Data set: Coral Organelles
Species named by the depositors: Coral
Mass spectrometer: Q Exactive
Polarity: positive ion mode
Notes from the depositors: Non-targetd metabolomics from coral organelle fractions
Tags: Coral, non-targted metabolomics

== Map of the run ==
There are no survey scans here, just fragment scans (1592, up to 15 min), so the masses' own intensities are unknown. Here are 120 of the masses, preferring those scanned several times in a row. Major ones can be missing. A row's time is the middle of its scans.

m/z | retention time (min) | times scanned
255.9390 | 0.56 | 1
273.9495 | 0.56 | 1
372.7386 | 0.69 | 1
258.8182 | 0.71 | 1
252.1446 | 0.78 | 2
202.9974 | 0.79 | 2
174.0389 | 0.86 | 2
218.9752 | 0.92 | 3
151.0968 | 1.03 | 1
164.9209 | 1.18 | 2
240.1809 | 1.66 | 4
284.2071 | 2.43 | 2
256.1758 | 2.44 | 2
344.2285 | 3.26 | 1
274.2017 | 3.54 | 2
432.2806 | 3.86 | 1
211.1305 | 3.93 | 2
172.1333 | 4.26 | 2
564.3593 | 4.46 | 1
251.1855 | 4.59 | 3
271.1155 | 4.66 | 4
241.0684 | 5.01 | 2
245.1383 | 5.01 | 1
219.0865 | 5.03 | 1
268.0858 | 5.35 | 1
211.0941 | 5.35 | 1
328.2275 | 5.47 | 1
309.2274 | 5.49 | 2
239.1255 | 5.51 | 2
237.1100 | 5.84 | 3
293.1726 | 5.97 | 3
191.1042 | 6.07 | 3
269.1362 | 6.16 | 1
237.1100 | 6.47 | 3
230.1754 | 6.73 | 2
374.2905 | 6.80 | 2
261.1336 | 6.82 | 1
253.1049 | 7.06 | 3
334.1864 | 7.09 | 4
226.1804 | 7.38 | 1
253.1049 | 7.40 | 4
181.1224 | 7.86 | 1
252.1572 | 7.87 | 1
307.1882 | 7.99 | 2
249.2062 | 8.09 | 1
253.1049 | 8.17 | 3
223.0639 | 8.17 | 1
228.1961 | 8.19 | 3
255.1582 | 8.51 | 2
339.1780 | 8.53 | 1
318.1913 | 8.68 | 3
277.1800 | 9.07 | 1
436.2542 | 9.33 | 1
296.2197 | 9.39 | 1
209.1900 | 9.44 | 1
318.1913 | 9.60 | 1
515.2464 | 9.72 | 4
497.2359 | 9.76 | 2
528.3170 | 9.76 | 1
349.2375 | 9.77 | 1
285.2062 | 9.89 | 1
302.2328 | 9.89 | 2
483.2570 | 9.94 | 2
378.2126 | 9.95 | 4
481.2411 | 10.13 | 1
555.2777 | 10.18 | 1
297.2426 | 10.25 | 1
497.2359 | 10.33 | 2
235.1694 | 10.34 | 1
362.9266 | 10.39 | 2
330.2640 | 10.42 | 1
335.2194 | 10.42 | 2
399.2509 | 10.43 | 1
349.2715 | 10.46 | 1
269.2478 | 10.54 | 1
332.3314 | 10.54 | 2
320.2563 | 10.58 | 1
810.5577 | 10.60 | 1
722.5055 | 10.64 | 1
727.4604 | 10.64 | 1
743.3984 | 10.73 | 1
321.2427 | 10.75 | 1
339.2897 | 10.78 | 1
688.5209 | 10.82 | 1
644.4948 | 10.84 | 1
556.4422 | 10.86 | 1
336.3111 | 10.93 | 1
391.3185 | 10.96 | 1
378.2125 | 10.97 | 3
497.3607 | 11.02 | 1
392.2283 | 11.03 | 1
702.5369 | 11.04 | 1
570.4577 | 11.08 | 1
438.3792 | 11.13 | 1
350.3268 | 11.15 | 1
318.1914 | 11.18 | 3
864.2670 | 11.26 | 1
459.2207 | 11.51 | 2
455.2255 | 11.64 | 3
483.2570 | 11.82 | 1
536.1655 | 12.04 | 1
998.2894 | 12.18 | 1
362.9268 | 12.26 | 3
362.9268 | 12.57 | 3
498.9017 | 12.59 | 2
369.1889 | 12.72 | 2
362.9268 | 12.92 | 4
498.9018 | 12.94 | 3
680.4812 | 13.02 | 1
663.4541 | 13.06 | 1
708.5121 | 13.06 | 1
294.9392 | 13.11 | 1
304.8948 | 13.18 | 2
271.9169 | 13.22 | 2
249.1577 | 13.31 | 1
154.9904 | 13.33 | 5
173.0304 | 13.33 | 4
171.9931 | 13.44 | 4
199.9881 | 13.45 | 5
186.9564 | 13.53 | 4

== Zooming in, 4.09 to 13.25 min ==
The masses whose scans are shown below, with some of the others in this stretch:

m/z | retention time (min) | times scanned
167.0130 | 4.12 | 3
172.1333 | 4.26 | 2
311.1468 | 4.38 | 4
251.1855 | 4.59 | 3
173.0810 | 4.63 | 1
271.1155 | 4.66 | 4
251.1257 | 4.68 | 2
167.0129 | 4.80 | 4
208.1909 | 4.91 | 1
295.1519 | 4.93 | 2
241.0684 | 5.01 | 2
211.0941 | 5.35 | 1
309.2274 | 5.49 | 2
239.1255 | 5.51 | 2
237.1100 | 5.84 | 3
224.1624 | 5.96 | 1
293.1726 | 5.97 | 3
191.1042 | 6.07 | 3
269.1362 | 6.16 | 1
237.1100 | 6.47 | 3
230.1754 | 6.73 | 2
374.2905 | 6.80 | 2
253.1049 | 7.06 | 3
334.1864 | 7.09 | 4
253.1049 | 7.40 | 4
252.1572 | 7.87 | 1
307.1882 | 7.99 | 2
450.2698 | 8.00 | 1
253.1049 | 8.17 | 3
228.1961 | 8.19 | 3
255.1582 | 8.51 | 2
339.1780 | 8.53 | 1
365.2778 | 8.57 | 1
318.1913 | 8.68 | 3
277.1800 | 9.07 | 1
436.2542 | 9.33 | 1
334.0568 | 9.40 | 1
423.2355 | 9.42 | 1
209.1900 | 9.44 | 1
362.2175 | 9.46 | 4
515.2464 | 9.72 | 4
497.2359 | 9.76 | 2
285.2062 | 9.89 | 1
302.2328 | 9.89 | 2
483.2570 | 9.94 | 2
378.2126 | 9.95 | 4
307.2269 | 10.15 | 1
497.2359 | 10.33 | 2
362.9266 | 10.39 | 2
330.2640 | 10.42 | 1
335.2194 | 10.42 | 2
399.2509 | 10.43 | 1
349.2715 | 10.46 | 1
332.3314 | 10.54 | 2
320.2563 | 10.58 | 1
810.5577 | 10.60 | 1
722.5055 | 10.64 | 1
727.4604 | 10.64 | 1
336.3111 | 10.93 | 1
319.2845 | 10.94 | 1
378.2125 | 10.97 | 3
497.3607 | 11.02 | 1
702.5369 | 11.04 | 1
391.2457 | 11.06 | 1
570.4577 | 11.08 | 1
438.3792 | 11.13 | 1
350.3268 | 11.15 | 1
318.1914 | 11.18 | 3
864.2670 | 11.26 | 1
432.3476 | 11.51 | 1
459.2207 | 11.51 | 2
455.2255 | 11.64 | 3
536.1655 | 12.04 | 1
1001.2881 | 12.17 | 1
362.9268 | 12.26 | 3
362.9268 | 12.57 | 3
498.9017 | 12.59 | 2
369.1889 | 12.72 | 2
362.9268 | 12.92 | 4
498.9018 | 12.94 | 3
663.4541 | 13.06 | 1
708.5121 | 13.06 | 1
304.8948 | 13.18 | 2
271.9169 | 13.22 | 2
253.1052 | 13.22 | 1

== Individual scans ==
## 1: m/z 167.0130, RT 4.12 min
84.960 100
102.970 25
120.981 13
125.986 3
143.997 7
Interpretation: Likely inorganic or metal-containing ion.

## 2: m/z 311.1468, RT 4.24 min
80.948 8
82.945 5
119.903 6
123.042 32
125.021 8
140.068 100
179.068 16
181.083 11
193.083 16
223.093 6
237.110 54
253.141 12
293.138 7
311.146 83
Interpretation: Likely formula C14H24O6 ([M+Na]+, ion C14H24NaO6+).
Peak formulas, by exact mass: 311.146: precursor; 253.141: C12H22NaO4+ loss of C2H2O2; 237.110: C11H18NaO4+ loss of C3H6O2; 193.083: C9H14NaO3+; 181.083: C8H14NaO3+; 179.068: C8H12NaO3+; 125.021: C4H6NaO3+

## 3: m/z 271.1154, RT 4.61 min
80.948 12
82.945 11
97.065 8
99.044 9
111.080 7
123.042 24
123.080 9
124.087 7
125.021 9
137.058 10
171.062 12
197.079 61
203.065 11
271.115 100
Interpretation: Tentative composition C11H20NaO6+. Another ion of the same compound would help confirm this.
Peak formulas, by exact mass: 271.115: precursor; 197.079: C8H14NaO4+ loss of C3H6O2; 171.062: C6H12NaO4+; 137.058: C6H10NaO2+; 125.021: C4H6NaO3+; 111.080: C7H11O+; 99.044: C5H7O2+; 97.065: C6H9O+

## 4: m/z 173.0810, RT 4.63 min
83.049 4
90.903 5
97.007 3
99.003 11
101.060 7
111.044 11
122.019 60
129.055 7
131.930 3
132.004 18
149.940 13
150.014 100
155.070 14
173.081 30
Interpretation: Tentative composition C8H13O4+. Possibly formed in the source. Much of the strong signal is not assigned to this ion.

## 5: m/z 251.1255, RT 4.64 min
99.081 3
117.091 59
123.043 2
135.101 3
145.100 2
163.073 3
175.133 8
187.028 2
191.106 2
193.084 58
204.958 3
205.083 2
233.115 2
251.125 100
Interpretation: Likely formula C12H20O4 ([M+Na]+, ion C12H20NaO4+).
Peak formulas, by exact mass: 251.125: precursor; 193.084: C9H14NaO3+ loss of C3H6O; 175.133: C9H19O3+ loss of C3HNaO; 163.073: C8H12NaO2+ loss of C4H8O2; 135.101: C6H15O3+; 117.091: C6H13O2+; 99.081: C6H11O+

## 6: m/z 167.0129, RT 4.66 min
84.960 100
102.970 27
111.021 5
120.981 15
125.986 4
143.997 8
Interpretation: Likely inorganic or metal-containing ion.

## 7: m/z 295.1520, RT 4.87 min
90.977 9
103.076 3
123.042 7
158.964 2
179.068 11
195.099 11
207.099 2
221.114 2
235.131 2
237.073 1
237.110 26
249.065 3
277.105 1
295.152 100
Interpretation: Tentative composition C14H24NaO5+.
Peak formulas, by exact mass: 295.152: precursor; 237.110: C11H18NaO4+ loss of C3H6O; 237.073: C10H14NaO5+ loss of C4H10; 235.131: C12H20NaO3+ loss of C2H4O2; 221.114: C11H18NaO3+ loss of C3H6O2; 207.099: C10H16NaO3+ loss of C4H8O2; 195.099: C9H16NaO3+; 179.068: C8H12NaO3+; 103.076: C5H11O2+

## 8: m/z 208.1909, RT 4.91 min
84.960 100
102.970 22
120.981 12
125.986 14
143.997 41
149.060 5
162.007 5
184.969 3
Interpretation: Tentative composition C10H26NO3+. This spectrum alone may not be enough to confirm it. Much of the strong signal is not assigned to this ion.

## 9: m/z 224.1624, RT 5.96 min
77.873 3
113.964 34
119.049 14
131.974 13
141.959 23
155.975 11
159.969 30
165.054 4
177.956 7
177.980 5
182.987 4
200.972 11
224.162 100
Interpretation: Likely inorganic or metal-containing ion.

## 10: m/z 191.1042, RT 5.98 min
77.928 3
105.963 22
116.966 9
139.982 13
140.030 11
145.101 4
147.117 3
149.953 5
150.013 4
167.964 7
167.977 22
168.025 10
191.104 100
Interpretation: No confident formula. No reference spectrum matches.

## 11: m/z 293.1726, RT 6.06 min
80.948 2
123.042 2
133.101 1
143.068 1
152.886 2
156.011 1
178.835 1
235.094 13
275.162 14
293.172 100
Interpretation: Tentative composition C15H26NaO4+.
Peak formulas, by exact mass: 293.172: precursor; 275.162: C15H24NaO3+ loss of H2O; 235.094: C11H16NaO4+ loss of C4H10; 143.068: C5H12NaO3+; 133.101: C10H13+

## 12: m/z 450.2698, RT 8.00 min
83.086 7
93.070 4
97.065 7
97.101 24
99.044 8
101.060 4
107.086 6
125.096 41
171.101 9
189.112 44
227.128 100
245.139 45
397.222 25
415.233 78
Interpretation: Tentative composition C21H40NO9+.
Peak formulas, by exact mass: 415.233: C21H35O8+ loss of H2O + NH3; 397.222: C21H33O7+ loss of 2 H2O + NH3; 245.139: C12H21O5+; 227.128: C12H19O4+; 189.112: C9H17O4+; 171.101: C9H15O3+; 125.096: C8H13O+; 107.086: C8H11+; 101.060: C5H9O2+; 99.044: C5H7O2+; 97.101: C7H13+; 97.065: C6H9O+; 93.070: C7H9+; 83.086: C6H11+

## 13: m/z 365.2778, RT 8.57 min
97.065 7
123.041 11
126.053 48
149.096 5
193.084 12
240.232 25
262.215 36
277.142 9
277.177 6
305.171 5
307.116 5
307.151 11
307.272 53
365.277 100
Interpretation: Likely Lauramidopropyl betaine, CCCCCCCCCCCC(=O)NCCC[N+](C)(C)CC(=O)[O-] or a close isomer (C19H38N2O3, [M+Na]+). Likely class: Carboxylic acids and derivatives.
Peak formulas, by exact mass: 365.277: precursor; 307.272: C17H36N2NaO+ loss of C2H2O2; 277.177: C15H26NaO3+ loss of C4H12N2; 262.215: C15H29NNaO+; 240.232: C15H30NO+; 193.084: C9H14NaO3+; 149.096: C10H13O+; 126.053: C4H9NNaO2+; 97.065: C6H9O+

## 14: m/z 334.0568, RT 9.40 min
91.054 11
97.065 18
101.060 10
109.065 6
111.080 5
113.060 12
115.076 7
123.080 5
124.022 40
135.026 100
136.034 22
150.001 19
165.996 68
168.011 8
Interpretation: Likely formula C16H15NO3S2 ([M+H]+, ion C16H16NO3S2+).
Peak formulas, by exact mass: 168.011: C7H6NO2S+; 165.996: C7H4NO2S+; 150.001: C7H4NOS+; 136.034: C8H8S+•; 135.026: C8H7S+; 124.022: C6H6NS+; 115.076: C6H11O2+; 113.060: C6H9O2+; 111.080: C7H11O+; 109.065: C7H9O+; 101.060: C5H9O2+; 97.065: C6H9O+; 91.054: C7H7+

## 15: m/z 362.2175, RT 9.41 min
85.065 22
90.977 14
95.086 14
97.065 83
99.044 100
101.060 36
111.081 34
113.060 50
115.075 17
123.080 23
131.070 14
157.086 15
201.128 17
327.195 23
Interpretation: Likely formula C17H28O7 ([M+NH4]+, ion C17H32NO7+).
Peak formulas, by exact mass: 201.128: C14H17O+; 157.086: C8H13O3+; 131.070: C6H11O3+; 115.075: C6H11O2+; 113.060: C6H9O2+; 111.081: C7H11O+; 101.060: C5H9O2+; 99.044: C5H7O2+; 97.065: C6H9O+; 95.086: C7H11+; 85.065: C5H9O+

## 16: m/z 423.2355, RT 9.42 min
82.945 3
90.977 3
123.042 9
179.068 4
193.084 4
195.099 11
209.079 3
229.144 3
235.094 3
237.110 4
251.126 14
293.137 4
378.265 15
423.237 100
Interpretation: Likely formula C21H36O7 ([M+Na]+, ion C21H36NaO7+).
Peak formulas, by exact mass: 423.237: precursor; 251.126: C12H20NaO4+; 237.110: C11H18NaO4+; 235.094: C11H16NaO4+; 229.144: C12H21O4+; 209.079: C9H14NaO4+; 195.099: C9H16NaO3+; 193.084: C9H14NaO3+; 179.068: C8H12NaO3+

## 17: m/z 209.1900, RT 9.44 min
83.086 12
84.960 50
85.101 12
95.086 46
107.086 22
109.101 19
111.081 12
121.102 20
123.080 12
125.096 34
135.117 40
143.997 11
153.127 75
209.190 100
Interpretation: Ion formula C14H25O+; adduct and structure open.
Peak formulas, by exact mass: 209.190: precursor; 153.127: C10H17O+ loss of C4H8; 135.117: C10H15+ loss of C4H10O; 125.096: C8H13O+ loss of C6H12; 121.102: C9H13+ loss of C5H12O; 111.081: C7H11O+ loss of C7H14; 109.101: C8H13+; 107.086: C8H11+; 95.086: C7H11+; 85.101: C6H13+; 83.086: C6H11+

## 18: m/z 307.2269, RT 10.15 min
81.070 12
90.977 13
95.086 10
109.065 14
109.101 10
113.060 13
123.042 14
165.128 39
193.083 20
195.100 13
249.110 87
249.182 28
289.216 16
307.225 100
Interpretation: Ion formula C19H31O3+; adduct and structure open.

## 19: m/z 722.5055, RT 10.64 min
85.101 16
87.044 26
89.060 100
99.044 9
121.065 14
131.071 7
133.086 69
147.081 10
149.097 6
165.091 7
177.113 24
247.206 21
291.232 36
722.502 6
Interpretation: Tentatively CCCCCCCCCc1ccc(OCCOCCOCCOCCOCCOCCOCCOCCOCCOCCOCCO)cc1 or a related isomer (C37H68O12, [M+NH4]+). Likely class: Phenol ethers.
Chance of each structure for C37H68O12 [M+NH4]+: 0.37 CCCCCCCCCc1ccc(OCCOCCOCCOCCOCCOCCOCCOCCOCCOCCOCCO)cc1; 0.11 CCCCCCC(C)(C)c1ccc(OCCOCCOCCOCCOCCOCCOCCOCCOCCOCCOCCO)cc1; 0.06 CCC(C)CCC(CC)c1ccc(OCCOCCOCCOCCOCCOCCOCCOCCOCCOCCOCCO)cc1; 0.46 something else
Peak formulas, by exact mass: 722.502: precursor; 291.232: C19H31O2+; 247.206: C17H27O+; 177.113: C8H17O4+; 165.091: C10H13O2+; 149.097: C10H13O+; 147.081: C10H11O+; 133.086: C6H13O3+; 131.071: C6H11O3+; 121.065: C8H9O+; 99.044: C5H7O2+; 89.060: C4H9O2+; 87.044: C4H7O2+; 85.101: C6H13+

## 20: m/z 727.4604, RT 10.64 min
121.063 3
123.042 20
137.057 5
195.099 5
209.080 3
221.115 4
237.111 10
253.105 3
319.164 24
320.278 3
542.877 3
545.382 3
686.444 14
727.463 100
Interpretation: Comes out with scan 19, and the two masses fit one molecule, C37H68O12, as [M+NH4]+ there and [M+Na]+ here. So this ion is probably C37H68NaO12+.
Peak formulas, by exact mass: 727.463: precursor; 545.382: C31H54NaO6+; 253.105: C11H18NaO5+; 237.111: C11H18NaO4+; 221.115: C11H18NaO3+; 195.099: C9H16NaO3+; 137.057: C6H10NaO2+; 121.063: C6H10NaO+

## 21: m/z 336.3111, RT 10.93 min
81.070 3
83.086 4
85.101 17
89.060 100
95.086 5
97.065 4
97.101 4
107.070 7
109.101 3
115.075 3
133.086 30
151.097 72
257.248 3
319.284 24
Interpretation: Likely Triethylene Glycol Monododecyl Ether, CCCCCCCCCCCCOCCOCCOCCO or a close isomer (C18H38O4, [M+NH4]+). Likely class: Organooxygen compounds.
Peak formulas, by exact mass: 319.284: C18H39O4+ loss of NH3; 151.097: C6H15O4+; 107.070: C4H11O3+; 97.101: C7H13+; 97.065: C6H9O+; 95.086: C7H11+; 85.101: C6H13+

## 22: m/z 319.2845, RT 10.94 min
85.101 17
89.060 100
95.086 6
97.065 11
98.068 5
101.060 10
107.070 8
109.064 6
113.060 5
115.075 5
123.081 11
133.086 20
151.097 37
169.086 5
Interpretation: Elutes with scan 21, and the two masses fit one molecule, C18H38O4, as [M+NH4]+ there and [M+H]+ here. So this ion is probably C18H39O4+.
Peak formulas, by exact mass: 151.097: C6H15O4+; 115.075: C6H11O2+; 113.060: C6H9O2+; 109.064: C7H9O+; 107.070: C4H11O3+; 101.060: C5H9O2+; 97.065: C6H9O+; 95.086: C7H11+; 85.101: C6H13+

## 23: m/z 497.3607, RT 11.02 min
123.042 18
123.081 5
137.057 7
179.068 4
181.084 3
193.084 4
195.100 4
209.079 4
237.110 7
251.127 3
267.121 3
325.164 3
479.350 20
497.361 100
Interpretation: Tentative composition C30H50NaO4+.
Peak formulas, by exact mass: 497.361: precursor; 479.350: C30H48NaO3+ loss of H2O; 237.110: C11H18NaO4+; 209.079: C9H14NaO4+; 195.100: C9H16NaO3+; 193.084: C9H14NaO3+; 181.084: C8H14NaO3+; 179.068: C8H12NaO3+; 137.057: C6H10NaO2+

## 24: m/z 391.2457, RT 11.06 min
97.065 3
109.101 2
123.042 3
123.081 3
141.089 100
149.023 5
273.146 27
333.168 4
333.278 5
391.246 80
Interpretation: Likely formula C21H36O5 ([M+Na]+, ion C21H36NaO5+).
Peak formulas, by exact mass: 391.246: precursor; 333.168: C17H26NaO5+ loss of C4H10; 273.146: C15H22NaO3+; 149.023: C8H5O3+; 141.089: C6H14NaO2+

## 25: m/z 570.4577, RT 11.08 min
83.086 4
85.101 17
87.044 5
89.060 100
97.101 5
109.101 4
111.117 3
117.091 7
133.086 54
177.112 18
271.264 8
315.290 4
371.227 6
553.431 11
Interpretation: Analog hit: Polidocanol | CCCCCCCCCCCCOCCOCCOCCOCCOCCOCCOCCOCCOCCO | [M+NH4]+ | delta -30.0106 | -CH2O. 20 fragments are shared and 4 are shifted. That gives C29H60O9 ([M+NH4]+). The scaffold is a hypothesis.
Peak formulas, by exact mass: 553.431: C29H61O9+ loss of NH3; 371.227: C16H35O9+; 271.264: C17H35O2+; 177.112: C8H17O4+; 133.086: C6H13O3+; 117.091: C6H13O2+; 111.117: C8H15+; 97.101: C7H13+; 89.060: C4H9O2+; 87.044: C4H7O2+; 85.101: C6H13+; 83.086: C6H11+

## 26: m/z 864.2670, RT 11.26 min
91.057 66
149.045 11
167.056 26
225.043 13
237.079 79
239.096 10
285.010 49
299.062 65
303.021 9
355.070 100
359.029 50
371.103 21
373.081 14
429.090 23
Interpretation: Likely siloxane background ion.

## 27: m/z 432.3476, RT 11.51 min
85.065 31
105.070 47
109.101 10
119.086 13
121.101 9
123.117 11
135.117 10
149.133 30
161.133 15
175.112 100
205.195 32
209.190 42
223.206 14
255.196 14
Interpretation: Ion formula C27H46NO3+; adduct and structure open.
Peak formulas, by exact mass: 255.196: C15H27O3+; 223.206: C15H27O+; 209.190: C14H25O+; 205.195: C15H25+; 175.112: C12H15O+; 161.133: C12H17+; 149.133: C11H17+; 135.117: C10H15+; 123.117: C9H15+; 121.101: C9H13+; 119.086: C9H11+; 109.101: C8H13+; 105.070: C8H9+; 85.065: C5H9O+

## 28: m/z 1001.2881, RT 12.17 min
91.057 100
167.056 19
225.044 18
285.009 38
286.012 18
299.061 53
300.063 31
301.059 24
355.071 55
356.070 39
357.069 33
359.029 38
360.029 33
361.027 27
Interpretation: No confident formula. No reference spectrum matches.

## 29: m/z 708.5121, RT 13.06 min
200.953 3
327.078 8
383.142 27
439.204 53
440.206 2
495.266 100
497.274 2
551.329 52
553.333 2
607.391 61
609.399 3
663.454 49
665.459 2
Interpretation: Neutral losses: C2H7N to 663.454. Formula candidates: C44H71NO4P+ 0.21. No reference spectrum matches.

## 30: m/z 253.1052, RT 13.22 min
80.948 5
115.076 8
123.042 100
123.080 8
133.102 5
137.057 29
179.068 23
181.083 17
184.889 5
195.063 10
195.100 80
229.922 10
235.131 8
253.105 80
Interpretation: Likely formula C11H18O5 ([M+Na]+, ion C11H18NaO5+).
Peak formulas, by exact mass: 253.105: precursor; 195.100: C9H16NaO3+ loss of C2H2O2; 195.063: C8H12NaO4+ loss of C3H6O; 181.083: C8H14NaO3+ loss of C3H4O2; 179.068: C8H12NaO3+ loss of C3H6O2; 137.057: C6H10NaO2+; 133.102: C10H13+; 115.076: C6H11O2+

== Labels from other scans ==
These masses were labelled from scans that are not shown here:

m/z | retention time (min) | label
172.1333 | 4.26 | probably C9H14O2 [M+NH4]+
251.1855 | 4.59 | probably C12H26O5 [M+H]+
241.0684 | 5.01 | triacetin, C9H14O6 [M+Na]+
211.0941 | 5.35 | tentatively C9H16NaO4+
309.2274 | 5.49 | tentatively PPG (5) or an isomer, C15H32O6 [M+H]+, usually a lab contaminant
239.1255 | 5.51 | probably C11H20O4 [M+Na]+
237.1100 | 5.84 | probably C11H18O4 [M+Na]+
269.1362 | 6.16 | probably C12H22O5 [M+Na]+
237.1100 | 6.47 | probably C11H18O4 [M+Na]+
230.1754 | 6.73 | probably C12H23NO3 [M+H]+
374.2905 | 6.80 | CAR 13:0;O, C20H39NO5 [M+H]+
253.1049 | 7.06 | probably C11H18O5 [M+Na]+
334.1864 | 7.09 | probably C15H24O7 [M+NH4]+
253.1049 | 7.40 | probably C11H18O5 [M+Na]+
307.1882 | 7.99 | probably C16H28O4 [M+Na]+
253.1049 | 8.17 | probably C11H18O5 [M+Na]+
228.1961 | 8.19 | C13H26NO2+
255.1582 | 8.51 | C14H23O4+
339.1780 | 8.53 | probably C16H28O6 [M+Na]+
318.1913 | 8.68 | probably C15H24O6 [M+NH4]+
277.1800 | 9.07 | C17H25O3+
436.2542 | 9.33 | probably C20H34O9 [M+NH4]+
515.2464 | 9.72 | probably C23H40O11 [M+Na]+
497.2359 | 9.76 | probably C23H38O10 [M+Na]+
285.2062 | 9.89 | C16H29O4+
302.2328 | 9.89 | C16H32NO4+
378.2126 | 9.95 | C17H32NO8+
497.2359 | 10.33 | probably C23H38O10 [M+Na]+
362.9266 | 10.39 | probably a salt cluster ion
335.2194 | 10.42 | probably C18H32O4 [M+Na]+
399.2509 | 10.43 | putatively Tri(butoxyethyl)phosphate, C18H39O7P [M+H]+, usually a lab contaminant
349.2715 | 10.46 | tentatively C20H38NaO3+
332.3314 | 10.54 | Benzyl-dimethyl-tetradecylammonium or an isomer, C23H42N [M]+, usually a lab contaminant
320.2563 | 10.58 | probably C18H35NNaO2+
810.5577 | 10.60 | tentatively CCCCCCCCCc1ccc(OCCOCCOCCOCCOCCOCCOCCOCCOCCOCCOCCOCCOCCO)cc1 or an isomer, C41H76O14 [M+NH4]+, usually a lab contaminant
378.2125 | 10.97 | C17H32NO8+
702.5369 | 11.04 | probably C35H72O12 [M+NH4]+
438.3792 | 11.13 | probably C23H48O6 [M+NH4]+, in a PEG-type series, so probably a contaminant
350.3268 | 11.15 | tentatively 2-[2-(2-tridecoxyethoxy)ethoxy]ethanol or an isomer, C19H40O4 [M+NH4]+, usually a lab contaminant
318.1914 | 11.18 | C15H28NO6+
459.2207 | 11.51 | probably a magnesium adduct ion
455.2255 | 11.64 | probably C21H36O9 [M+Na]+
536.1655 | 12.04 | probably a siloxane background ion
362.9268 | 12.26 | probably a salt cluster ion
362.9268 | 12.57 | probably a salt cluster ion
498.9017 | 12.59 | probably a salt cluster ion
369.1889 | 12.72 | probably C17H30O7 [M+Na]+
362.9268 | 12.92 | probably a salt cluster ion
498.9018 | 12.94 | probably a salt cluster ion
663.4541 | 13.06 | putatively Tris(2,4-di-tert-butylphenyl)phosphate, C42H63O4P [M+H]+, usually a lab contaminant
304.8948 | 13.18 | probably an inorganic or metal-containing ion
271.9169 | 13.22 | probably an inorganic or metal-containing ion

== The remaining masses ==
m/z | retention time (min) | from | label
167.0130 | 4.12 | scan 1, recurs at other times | probably an inorganic or metal-containing ion (perhaps background, or a peak's tail)
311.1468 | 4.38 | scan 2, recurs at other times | probably C14H24O6 [M+Na]+ (perhaps background, or a peak's tail)
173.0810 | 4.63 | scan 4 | tentatively C8H13O4+ (the spectrum may be mixed)
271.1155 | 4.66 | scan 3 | tentatively C11H20NaO6+
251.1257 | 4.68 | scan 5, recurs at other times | probably C12H20O4 [M+Na]+ (perhaps background, or a peak's tail)
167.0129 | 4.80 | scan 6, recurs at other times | probably an inorganic or metal-containing ion (perhaps background, or a peak's tail)
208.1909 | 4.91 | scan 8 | tentatively C10H26NO3+ (the spectrum may be mixed)
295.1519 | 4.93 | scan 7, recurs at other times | tentatively C14H24NaO5+ (perhaps background, or a peak's tail)
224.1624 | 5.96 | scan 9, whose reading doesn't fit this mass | unlabelled
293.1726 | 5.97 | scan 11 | tentatively C15H26NaO4+
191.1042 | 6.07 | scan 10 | unlabelled
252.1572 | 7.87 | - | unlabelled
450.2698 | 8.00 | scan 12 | tentatively C21H40NO9+
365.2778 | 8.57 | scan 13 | likely Lauramidopropyl betaine or an isomer, C19H38N2O3 [M+Na]+, usually a lab contaminant
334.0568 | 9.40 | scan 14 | probably C16H15NO3S2 [M+H]+
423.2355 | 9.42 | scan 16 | probably C21H36O7 [M+Na]+
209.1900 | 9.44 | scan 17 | C14H25O+
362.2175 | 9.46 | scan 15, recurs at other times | probably C17H28O7 [M+NH4]+ (perhaps background, or a peak's tail)
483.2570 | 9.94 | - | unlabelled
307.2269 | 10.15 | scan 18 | probably C19H31O3+
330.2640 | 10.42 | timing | probably [M+NH4]+ of the molecule that gives 335.2194 (C18H32O4)
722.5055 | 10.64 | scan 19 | tentatively CCCCCCCCCc1ccc(OCCOCCOCCOCCOCCOCCOCCOCCOCCOCCOCCO)cc1 or an isomer, C37H68O12 [M+NH4]+, usually a lab contaminant
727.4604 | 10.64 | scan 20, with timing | probably [M+Na]+ of the molecule that gives 722.5055 (C37H68O12), usually a lab contaminant
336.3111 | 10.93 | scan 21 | likely Triethylene Glycol Monododecyl Ether or an isomer, C18H38O4 [M+NH4]+, usually a lab contaminant
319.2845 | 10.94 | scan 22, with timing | probably [M+H]+ of the molecule that gives 336.3111 (likely Triethylene Glycol Monododecyl Ether or an isomer), usually a lab contaminant
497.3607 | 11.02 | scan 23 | tentatively C30H50NaO4+
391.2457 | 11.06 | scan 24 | probably C21H36O5 [M+Na]+
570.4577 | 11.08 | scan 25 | probably C29H60O9 [M+NH4]+, in a PEG-type series, so probably a contaminant
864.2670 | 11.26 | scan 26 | probably a siloxane background ion
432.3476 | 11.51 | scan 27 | C27H46NO3+
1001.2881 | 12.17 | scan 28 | unlabelled
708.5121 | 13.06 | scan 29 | unlabelled
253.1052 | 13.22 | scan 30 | probably C11H18O5 [M+Na]+

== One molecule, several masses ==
- At 10.42 min, 2 masses probably come from one molecule, C18H32O4: 335.2194 [M+Na]+ and 330.2640 [M+NH4]+.
- At 10.64 min, 2 masses probably come from one molecule, tentatively CCCCCCCCCc1ccc(OCCOCCOCCOCCOCCOCCOCCOCCOCCOCCOCCO)cc1 or an isomer (C37H68O12), usually a lab contaminant: 722.5055 [M+NH4]+ and 727.4604 [M+Na]+.
- At 10.93 min, 2 masses probably come from one molecule, likely Triethylene Glycol Monododecyl Ether or an isomer (C18H38O4), usually a lab contaminant: 336.3111 [M+NH4]+ and 319.2845 [M+H]+.